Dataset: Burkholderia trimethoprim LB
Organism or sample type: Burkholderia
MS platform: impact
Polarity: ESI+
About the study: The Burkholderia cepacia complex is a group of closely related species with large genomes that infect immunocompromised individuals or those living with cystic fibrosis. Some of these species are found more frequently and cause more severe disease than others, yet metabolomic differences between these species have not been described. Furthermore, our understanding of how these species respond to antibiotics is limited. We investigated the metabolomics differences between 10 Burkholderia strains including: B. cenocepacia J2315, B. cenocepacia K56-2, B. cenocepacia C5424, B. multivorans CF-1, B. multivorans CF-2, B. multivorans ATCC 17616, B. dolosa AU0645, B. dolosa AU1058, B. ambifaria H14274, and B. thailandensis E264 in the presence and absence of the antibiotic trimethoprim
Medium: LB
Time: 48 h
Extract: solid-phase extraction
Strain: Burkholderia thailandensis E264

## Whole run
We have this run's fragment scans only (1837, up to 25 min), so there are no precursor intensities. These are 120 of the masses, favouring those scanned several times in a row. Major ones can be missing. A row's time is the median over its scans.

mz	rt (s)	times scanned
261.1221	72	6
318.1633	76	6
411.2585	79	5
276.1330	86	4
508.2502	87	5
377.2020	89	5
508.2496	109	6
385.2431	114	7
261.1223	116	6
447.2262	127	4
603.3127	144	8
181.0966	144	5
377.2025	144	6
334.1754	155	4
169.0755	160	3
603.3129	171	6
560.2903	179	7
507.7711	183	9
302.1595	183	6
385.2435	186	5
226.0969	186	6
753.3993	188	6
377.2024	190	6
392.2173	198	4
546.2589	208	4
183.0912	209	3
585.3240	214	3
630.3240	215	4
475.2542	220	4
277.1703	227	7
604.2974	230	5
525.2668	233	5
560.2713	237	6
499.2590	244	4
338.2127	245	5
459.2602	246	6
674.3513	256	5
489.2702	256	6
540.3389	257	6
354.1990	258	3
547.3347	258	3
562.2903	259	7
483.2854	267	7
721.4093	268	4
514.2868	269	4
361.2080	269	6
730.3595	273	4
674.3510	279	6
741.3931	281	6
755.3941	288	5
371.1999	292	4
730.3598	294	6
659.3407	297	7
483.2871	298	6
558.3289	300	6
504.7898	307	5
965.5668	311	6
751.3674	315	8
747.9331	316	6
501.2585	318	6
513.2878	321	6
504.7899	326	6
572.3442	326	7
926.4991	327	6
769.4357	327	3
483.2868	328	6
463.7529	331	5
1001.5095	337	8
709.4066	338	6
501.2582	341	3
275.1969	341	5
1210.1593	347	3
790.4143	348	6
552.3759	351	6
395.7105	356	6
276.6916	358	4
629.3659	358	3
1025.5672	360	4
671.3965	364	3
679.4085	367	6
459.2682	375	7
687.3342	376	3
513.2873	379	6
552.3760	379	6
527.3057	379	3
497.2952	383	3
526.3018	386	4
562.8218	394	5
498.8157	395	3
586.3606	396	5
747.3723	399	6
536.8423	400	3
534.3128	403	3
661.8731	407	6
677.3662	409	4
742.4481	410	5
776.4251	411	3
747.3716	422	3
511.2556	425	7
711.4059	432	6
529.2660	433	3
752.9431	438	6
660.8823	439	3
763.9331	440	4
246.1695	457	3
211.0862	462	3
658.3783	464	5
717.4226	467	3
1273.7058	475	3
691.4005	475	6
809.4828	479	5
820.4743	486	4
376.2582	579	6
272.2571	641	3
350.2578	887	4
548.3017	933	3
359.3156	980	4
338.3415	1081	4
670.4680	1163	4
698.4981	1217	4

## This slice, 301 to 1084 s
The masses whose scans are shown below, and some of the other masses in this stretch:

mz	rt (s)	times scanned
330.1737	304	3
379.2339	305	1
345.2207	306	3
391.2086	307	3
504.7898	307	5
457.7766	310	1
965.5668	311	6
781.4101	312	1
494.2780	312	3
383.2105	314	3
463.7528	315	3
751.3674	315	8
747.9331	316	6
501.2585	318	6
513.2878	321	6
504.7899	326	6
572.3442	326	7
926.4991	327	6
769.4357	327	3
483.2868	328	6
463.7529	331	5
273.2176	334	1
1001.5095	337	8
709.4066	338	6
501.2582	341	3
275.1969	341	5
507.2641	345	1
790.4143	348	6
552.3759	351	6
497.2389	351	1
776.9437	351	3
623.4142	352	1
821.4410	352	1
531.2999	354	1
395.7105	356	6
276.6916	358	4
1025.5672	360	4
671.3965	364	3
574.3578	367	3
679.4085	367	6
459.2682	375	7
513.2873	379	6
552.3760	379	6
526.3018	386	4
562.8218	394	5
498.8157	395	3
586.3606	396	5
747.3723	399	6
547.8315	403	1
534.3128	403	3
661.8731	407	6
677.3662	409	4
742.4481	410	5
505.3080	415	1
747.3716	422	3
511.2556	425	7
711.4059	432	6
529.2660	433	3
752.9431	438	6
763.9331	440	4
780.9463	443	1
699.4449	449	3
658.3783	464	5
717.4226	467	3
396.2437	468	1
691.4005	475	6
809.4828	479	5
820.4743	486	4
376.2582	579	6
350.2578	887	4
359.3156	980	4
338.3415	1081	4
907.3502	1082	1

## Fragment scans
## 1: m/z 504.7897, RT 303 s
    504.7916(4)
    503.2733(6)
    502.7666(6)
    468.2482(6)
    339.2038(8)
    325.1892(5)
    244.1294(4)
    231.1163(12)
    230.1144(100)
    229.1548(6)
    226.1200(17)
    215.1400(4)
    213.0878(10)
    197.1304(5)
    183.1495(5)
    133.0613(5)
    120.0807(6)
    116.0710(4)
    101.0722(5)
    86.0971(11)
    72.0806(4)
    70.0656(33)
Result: Fragments with one fitting formula: 86.0971 C5H12N+, 70.0656 C4H8N+. Formula: undetermined. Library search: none.

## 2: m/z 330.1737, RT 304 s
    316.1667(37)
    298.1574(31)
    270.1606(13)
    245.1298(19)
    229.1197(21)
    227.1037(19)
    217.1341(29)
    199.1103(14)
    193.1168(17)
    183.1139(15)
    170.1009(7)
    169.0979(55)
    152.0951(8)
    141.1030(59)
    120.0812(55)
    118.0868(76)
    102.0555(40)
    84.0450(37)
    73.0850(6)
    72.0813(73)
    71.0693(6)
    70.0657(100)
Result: Fragments with one fitting formula: 141.1030 C7H13N2O+, 118.0868 C5H12NO2+, 102.0555 C4H8NO2+, 84.0450 C4H6NO+, 72.0813 C4H10N+, 70.0657 C4H8N+. Formula: undetermined. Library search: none.

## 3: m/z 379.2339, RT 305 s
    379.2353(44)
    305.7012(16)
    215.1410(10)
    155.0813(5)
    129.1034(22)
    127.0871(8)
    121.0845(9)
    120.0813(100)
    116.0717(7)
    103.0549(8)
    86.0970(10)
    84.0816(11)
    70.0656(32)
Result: Likely formula C19H30N4O4 ([M+H]+, ion C19H31N4O4+). Estimated probability 0.73.
Structure candidates for C19H30N4O4 [M+H]+, most likely first: CC(C)C(NC(=O)C(CCCN)NC(=O)C(N)Cc1ccccc1)C(=O)O (in silico): 13%; not listed: 87%
Peak formulas, by exact mass: 70.0656 C4H8N+; 84.0816 C5H10N+; 86.0970 C5H12N+; 103.0549 C8H7+; 127.0871 C6H11N2O+; 155.0813 C7H11N2O2+; 379.2353 precursor

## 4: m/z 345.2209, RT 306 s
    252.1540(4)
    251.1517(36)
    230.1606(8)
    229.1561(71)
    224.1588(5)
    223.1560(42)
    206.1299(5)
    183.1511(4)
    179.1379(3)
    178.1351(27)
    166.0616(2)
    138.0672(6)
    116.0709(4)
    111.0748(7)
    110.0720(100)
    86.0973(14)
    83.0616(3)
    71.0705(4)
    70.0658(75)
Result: Fragments with one fitting formula: 86.0973 C5H12N+, 70.0658 C4H8N+. Formula: undetermined. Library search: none.

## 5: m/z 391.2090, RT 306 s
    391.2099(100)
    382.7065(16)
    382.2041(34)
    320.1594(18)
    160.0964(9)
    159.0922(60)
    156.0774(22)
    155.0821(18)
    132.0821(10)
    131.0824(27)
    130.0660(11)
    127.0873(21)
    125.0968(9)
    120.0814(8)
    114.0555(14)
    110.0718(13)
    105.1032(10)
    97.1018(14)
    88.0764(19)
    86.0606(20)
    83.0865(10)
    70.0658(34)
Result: Fragments with one fitting formula: 130.0660 C9H8N+, 127.0873 C6H11N2O+, 125.0968 C8H13O+, 114.0555 C5H8NO2+, 105.1032 C4H13N2O+, 97.1018 C7H13+, 88.0764 C4H10NO+, 86.0606 C4H8NO+, 83.0865 C6H11+, 70.0658 C4H8N+. Formula: undetermined. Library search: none.

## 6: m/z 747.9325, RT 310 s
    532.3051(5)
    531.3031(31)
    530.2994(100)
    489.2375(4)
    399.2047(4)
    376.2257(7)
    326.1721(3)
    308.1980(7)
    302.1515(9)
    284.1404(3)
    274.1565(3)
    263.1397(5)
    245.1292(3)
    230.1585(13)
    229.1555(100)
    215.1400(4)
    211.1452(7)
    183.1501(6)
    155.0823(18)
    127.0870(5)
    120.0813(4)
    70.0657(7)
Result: Fragments with one fitting formula: 127.0870 C6H11N2O+, 70.0657 C4H8N+. Formula: undetermined. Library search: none.

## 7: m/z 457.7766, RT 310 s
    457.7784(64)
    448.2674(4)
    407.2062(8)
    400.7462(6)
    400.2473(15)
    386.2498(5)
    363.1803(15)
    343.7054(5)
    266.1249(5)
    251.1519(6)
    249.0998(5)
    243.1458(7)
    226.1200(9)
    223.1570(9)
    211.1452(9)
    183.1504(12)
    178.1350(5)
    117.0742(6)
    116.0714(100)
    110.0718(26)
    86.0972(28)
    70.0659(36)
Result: Fragments with one fitting formula: 116.0714 C5H10NO2+, 86.0972 C5H12N+, 70.0659 C4H8N+. Formula: undetermined. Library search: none.

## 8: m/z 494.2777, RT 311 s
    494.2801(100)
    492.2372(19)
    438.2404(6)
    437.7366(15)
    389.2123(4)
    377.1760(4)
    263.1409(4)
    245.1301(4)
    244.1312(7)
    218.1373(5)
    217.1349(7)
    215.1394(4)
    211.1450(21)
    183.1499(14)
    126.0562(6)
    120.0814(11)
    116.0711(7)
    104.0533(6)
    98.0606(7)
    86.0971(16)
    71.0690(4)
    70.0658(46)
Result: Fragments with one fitting formula: 116.0711 C5H10NO2+, 98.0606 C5H8NO+, 86.0971 C5H12N+, 70.0658 C4H8N+. Formula: undetermined. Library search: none.

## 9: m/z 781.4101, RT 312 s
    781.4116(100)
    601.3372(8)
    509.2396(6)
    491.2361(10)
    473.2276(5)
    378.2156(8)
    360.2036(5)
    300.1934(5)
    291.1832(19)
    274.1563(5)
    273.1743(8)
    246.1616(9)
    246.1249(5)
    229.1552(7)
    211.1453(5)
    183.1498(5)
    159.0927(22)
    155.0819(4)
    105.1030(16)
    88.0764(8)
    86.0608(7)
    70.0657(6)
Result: Fragments with one fitting formula: 105.1030 C4H13N2O+, 88.0764 C4H10NO+, 86.0608 C4H8NO+, 70.0657 C4H8N+. Formula: undetermined. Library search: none.

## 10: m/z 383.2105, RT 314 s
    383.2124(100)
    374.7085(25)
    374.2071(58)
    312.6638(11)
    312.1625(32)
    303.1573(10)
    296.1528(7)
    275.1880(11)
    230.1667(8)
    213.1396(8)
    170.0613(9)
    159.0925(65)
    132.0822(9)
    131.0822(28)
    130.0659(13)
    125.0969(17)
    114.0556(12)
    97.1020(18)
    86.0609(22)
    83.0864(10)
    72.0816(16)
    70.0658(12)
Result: Fragments with one fitting formula: 130.0659 C9H8N+, 125.0969 C8H13O+, 114.0556 C5H8NO2+, 97.1020 C7H13+, 86.0609 C4H8NO+, 83.0864 C6H11+, 72.0816 C4H10N+, 70.0658 C4H8N+. Formula: undetermined. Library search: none.

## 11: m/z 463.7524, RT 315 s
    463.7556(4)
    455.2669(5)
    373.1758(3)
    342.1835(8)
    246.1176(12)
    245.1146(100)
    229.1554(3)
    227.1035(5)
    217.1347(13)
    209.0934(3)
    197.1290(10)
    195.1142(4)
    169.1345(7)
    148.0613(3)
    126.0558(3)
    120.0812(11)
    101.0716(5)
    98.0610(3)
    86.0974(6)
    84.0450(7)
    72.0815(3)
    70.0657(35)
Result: Fragments with one fitting formula: 169.1345 C9H17N2O+, 86.0974 C5H12N+, 84.0450 C4H6NO+, 70.0657 C4H8N+. Formula: undetermined. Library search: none.

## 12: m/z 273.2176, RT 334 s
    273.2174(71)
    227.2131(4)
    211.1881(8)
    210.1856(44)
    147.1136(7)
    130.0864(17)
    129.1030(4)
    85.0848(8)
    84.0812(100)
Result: Likely formula C14H28N2O3 ([M+H]+, ion C14H29N2O3+). Estimated probability 1.00. Class: Carboxylic acids and derivatives.
Peak formulas, by exact mass: 84.0812 C5H10N+ (loss of C9H19NO3); 130.0864 C6H12NO2+ (loss of C8H17NO); 147.1136 C6H15N2O2+ (loss of C8H14O); 210.1856 C13H24NO+ (loss of CH5NO2); 273.2174 precursor

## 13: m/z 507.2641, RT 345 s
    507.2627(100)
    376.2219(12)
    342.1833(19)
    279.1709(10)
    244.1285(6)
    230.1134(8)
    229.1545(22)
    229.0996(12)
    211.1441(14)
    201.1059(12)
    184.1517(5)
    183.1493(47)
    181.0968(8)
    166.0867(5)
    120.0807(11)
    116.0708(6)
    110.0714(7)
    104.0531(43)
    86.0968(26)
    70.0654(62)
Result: Likely formula C25H38N4O5S ([M+H]+, ion C25H39N4O5S+). Estimated probability 0.98.
Structure candidates for C25H38N4O5S [M+H]+, most likely first: CCC(C)C(NC(=O)C1CCCN1C(=O)C(N)CCSC)C(=O)NC(Cc1ccccc1)C(=O)O (in silico): 6%; CSCCC(N)C(=O)N1CCCC1C(=O)NC(CC(C)C)C(=O)NC(Cc1ccccc1)C(=O)O (in silico): 4%; not listed: 90%
Peak formulas, by exact mass: 70.0654 C4H8N+; 86.0968 C5H12N+; 104.0531 C4H10NS+; 110.0714 C5H8N3+; 116.0708 C5H10NO2+; 166.0867 C9H12NO2+; 181.0968 C9H13N2O2+; 201.1059 C9H17N2OS+; 229.1545 C11H21N2O3+; 230.1134 C9H16N3O4+; 244.1285 C10H18N3O4+; 279.1709 C15H23N2O3+; 376.2219 C20H30N3O4+ (loss of C5H9NOS); 507.2627 precursor

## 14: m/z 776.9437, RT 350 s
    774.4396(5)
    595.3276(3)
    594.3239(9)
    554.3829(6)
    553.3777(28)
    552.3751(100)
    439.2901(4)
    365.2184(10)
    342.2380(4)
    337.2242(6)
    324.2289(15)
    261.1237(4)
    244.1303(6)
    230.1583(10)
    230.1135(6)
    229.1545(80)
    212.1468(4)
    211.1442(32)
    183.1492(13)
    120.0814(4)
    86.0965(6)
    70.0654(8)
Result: Fragments with one fitting formula: 86.0965 C5H12N+, 70.0654 C4H8N+. Formula: undetermined. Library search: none.

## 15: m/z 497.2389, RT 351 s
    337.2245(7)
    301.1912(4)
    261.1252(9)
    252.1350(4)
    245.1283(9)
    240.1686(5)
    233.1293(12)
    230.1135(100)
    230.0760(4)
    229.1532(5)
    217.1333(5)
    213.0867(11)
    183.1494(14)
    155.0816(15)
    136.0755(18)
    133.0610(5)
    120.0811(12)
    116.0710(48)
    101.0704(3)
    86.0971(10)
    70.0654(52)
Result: Fragments with one fitting formula: 116.0710 C5H10NO2+, 86.0971 C5H12N+, 70.0654 C4H8N+. Formula: undetermined. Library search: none.

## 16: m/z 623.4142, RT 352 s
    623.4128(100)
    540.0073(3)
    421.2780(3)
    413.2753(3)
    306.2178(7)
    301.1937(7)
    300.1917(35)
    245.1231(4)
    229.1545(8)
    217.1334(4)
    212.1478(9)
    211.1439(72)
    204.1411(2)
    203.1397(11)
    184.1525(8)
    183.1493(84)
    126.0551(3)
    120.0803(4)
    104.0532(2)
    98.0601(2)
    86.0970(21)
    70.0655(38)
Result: Likely formula C31H54N6O7 ([M+H]+, ion C31H55N6O7+). Estimated probability 0.92.
Peak formulas, by exact mass: 70.0655 C4H8N+; 86.0970 C5H12N+; 203.1397 C9H19N2O3+; 217.1334 C13H17N2O+; 229.1545 C11H21N2O3+; 245.1231 C9H17N4O4+; 300.1917 C14H26N3O4+; 306.2178 C17H28N3O2+; 623.4128 precursor

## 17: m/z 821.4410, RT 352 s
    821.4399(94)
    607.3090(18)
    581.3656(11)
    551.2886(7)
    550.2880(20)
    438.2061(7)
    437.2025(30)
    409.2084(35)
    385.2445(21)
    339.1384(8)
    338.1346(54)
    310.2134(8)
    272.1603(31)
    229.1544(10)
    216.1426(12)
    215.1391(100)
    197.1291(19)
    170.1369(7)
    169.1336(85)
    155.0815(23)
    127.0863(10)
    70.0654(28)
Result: Likely formula C38H60N8O12 ([M+H]+, ion C38H61N8O12+). Estimated probability 0.91.
Structure candidates for C38H60N8O12 [M+H]+, most likely first: CC(C)CC(NC(=O)C(NC(=O)C1CCCN1C(=O)C(CCC(=O)O)NC(=O)C1CCC(=O)N1)C(C)C)C(=O)NCC(=O)N1CCCC1C(=O)NC(C(=O)O)C(C)C (in silico): 20%; not listed: 80%
Peak formulas, by exact mass: 70.0654 C4H8N+; 127.0863 C6H11N2O+; 155.0815 C7H11N2O2+; 169.1336 C9H17N2O+; 197.1291 C10H17N2O2+; 215.1391 C10H19N2O3+; 229.1544 C11H21N2O3+; 821.4399 precursor

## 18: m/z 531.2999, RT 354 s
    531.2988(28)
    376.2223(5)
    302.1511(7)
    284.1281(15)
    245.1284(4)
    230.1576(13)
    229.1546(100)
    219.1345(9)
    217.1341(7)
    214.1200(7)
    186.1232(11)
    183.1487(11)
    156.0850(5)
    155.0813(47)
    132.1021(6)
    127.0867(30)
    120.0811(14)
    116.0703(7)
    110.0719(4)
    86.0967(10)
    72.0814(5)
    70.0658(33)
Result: Likely formula C27H39N5O6 ([M+H]+, ion C27H40N5O6+). The selected precursor is its M+1 isotope peak. Estimated probability 0.73.

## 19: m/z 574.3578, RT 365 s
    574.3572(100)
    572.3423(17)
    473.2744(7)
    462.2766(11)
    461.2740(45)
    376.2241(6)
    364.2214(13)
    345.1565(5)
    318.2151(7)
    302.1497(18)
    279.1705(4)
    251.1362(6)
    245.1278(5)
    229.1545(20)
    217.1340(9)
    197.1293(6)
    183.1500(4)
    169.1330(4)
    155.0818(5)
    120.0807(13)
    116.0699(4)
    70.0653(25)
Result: Likely formula C28H49N5O6 ([M+Na]+, ion C28H49N5NaO6+). Estimated probability 0.94.
Structure candidates for C28H49N5O6 [M+Na]+, most likely first: CCC(C)C(N)C(=O)N1CCCC1C(=O)NC(C(=O)N1CCCC1C(=O)NC(C(=O)O)C(C)CC)C(C)CC (in silico): 9%; CC(C)CC(N)C(=O)N1CCCC1C(=O)NC(CC(C)C)C(=O)N1CCCC1C(=O)NC(CC(C)C)C(=O)O: 5%; not listed: 86%
Peak formulas, by exact mass: 70.0653 C4H8N+; 116.0699 C5H10NO2+; 169.1330 C9H17N2O+; 217.1340 C13H17N2O+; 245.1278 C14H17N2O2+; 345.1565 C17H24NNaO5+•; 574.3572 precursor

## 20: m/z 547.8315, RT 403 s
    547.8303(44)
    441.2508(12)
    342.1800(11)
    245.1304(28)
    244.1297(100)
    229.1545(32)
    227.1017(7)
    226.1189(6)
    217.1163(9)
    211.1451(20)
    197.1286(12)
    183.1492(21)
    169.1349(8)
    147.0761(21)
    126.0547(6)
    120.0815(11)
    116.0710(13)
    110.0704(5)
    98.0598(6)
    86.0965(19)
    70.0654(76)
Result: Fragments with one fitting formula: 116.0710 C5H10NO2+, 86.0965 C5H12N+, 70.0654 C4H8N+. Formula: undetermined. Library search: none.

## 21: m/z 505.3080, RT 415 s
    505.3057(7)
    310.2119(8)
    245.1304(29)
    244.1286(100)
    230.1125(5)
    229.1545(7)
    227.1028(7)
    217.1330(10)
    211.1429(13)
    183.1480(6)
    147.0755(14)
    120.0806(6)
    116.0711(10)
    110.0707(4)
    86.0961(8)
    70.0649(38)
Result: Fragments with one fitting formula: 147.0755 C5H11N2O3+, 116.0711 C5H10NO2+, 86.0961 C5H12N+, 70.0649 C4H8N+. Candidate ion formulas, none certain: C28H45N2O4S+, score 0.14. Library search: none.

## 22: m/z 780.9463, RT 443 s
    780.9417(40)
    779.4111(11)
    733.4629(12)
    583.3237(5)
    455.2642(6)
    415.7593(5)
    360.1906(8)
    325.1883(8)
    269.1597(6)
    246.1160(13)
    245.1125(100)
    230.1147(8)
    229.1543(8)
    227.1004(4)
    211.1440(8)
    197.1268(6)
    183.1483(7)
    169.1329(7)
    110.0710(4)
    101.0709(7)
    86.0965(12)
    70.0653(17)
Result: Fragments with one fitting formula: 101.0709 C4H9N2O+, 86.0965 C5H12N+, 70.0653 C4H8N+. Formula: undetermined. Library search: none.

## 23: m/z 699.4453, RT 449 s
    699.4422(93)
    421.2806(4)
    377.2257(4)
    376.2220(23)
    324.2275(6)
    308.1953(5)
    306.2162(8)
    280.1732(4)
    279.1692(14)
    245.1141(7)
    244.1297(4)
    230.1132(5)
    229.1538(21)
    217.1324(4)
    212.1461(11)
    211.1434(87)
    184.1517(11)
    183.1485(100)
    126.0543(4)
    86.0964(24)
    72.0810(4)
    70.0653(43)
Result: Likely formula C37H58N6O7 ([M+H]+, ion C37H59N6O7+). Estimated probability 0.76.
Peak formulas, by exact mass: 70.0653 C4H8N+; 72.0810 C4H10N+; 86.0964 C5H12N+; 126.0543 C6H8NO2+; 229.1538 C11H21N2O3+; 230.1132 C9H16N3O4+; 279.1692 C15H23N2O3+; 306.2162 C17H28N3O2+; 308.1953 C16H26N3O3+; 324.2275 C17H30N3O3+; 376.2220 C20H30N3O4+; 421.2806 C22H37N4O4+; 699.4422 precursor

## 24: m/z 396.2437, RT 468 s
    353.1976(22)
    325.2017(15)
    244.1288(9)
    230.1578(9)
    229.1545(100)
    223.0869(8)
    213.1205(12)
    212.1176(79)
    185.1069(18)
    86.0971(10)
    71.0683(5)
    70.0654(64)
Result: Fragments with one fitting formula: 86.0971 C5H12N+, 70.0654 C4H8N+. Formula: undetermined. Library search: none.

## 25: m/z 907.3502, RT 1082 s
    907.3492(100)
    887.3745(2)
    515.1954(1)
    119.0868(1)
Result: Tentative composition C53H58NaO8P2+. Another ion of the same compound would help confirm this.

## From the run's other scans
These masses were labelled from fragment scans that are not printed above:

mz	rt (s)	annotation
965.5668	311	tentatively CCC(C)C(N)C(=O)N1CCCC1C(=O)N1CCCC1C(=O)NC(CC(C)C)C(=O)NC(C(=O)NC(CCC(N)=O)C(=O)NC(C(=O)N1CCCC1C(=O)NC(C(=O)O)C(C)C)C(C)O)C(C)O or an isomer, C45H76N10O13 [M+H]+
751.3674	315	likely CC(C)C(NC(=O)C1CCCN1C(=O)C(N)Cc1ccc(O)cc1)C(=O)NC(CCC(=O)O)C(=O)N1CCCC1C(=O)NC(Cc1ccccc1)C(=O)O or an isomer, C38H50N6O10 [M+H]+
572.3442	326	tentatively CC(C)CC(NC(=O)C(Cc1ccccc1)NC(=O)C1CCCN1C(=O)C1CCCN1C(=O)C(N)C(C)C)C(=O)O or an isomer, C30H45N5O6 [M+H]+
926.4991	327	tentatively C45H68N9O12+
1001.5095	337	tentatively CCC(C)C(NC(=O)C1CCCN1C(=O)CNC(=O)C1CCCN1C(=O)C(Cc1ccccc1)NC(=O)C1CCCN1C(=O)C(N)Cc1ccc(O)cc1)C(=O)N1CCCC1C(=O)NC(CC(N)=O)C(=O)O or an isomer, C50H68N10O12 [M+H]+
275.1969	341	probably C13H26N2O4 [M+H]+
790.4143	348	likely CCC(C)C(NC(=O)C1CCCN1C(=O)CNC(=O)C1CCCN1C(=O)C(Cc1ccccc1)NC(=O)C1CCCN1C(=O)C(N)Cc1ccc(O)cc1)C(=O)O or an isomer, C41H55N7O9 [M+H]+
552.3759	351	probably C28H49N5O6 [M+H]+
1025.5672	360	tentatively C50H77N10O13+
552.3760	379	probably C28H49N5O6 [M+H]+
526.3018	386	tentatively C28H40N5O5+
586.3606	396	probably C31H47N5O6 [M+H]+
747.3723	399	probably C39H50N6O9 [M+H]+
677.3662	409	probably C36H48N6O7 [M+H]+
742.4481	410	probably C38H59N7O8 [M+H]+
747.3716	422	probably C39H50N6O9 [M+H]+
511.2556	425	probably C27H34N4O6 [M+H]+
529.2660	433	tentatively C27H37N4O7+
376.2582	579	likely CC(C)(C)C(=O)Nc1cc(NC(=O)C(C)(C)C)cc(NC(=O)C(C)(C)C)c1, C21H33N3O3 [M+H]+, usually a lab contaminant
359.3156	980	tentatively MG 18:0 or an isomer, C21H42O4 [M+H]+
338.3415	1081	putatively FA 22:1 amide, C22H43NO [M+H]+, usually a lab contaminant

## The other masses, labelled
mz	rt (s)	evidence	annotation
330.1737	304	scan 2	unlabelled
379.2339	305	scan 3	probably C19H30N4O4 [M+H]+
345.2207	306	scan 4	unlabelled
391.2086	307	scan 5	unlabelled
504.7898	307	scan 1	unlabelled
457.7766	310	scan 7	unlabelled
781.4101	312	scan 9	unlabelled
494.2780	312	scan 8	unlabelled
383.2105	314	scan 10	unlabelled
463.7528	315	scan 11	unlabelled
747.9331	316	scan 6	unlabelled
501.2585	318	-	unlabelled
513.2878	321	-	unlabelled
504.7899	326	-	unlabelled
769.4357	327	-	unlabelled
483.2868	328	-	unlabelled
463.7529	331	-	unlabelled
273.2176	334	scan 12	probably C14H28N2O3 [M+H]+
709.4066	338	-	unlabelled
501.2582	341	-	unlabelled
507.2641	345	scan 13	probably C25H38N4O5S [M+H]+
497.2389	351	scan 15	unlabelled
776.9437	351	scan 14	unlabelled
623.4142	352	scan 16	probably C31H54N6O7 [M+H]+
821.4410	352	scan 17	probably C38H60N8O12 [M+H]+
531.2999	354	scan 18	perhaps an isotope peak of C27H40N5O6+
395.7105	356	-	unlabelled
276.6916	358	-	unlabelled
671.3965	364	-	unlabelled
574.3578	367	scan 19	probably C28H49N5O6 [M+Na]+
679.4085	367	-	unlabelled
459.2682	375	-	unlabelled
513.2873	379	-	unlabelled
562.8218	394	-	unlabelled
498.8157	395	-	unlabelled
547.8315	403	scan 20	unlabelled
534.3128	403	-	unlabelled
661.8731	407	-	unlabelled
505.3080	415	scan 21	unlabelled
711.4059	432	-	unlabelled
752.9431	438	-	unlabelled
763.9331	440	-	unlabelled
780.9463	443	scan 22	unlabelled
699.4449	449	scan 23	probably C37H58N6O7 [M+H]+
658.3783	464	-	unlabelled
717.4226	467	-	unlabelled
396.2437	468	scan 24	unlabelled
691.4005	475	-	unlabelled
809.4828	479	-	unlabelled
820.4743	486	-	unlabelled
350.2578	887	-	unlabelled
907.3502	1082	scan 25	tentatively C53H58NaO8P2+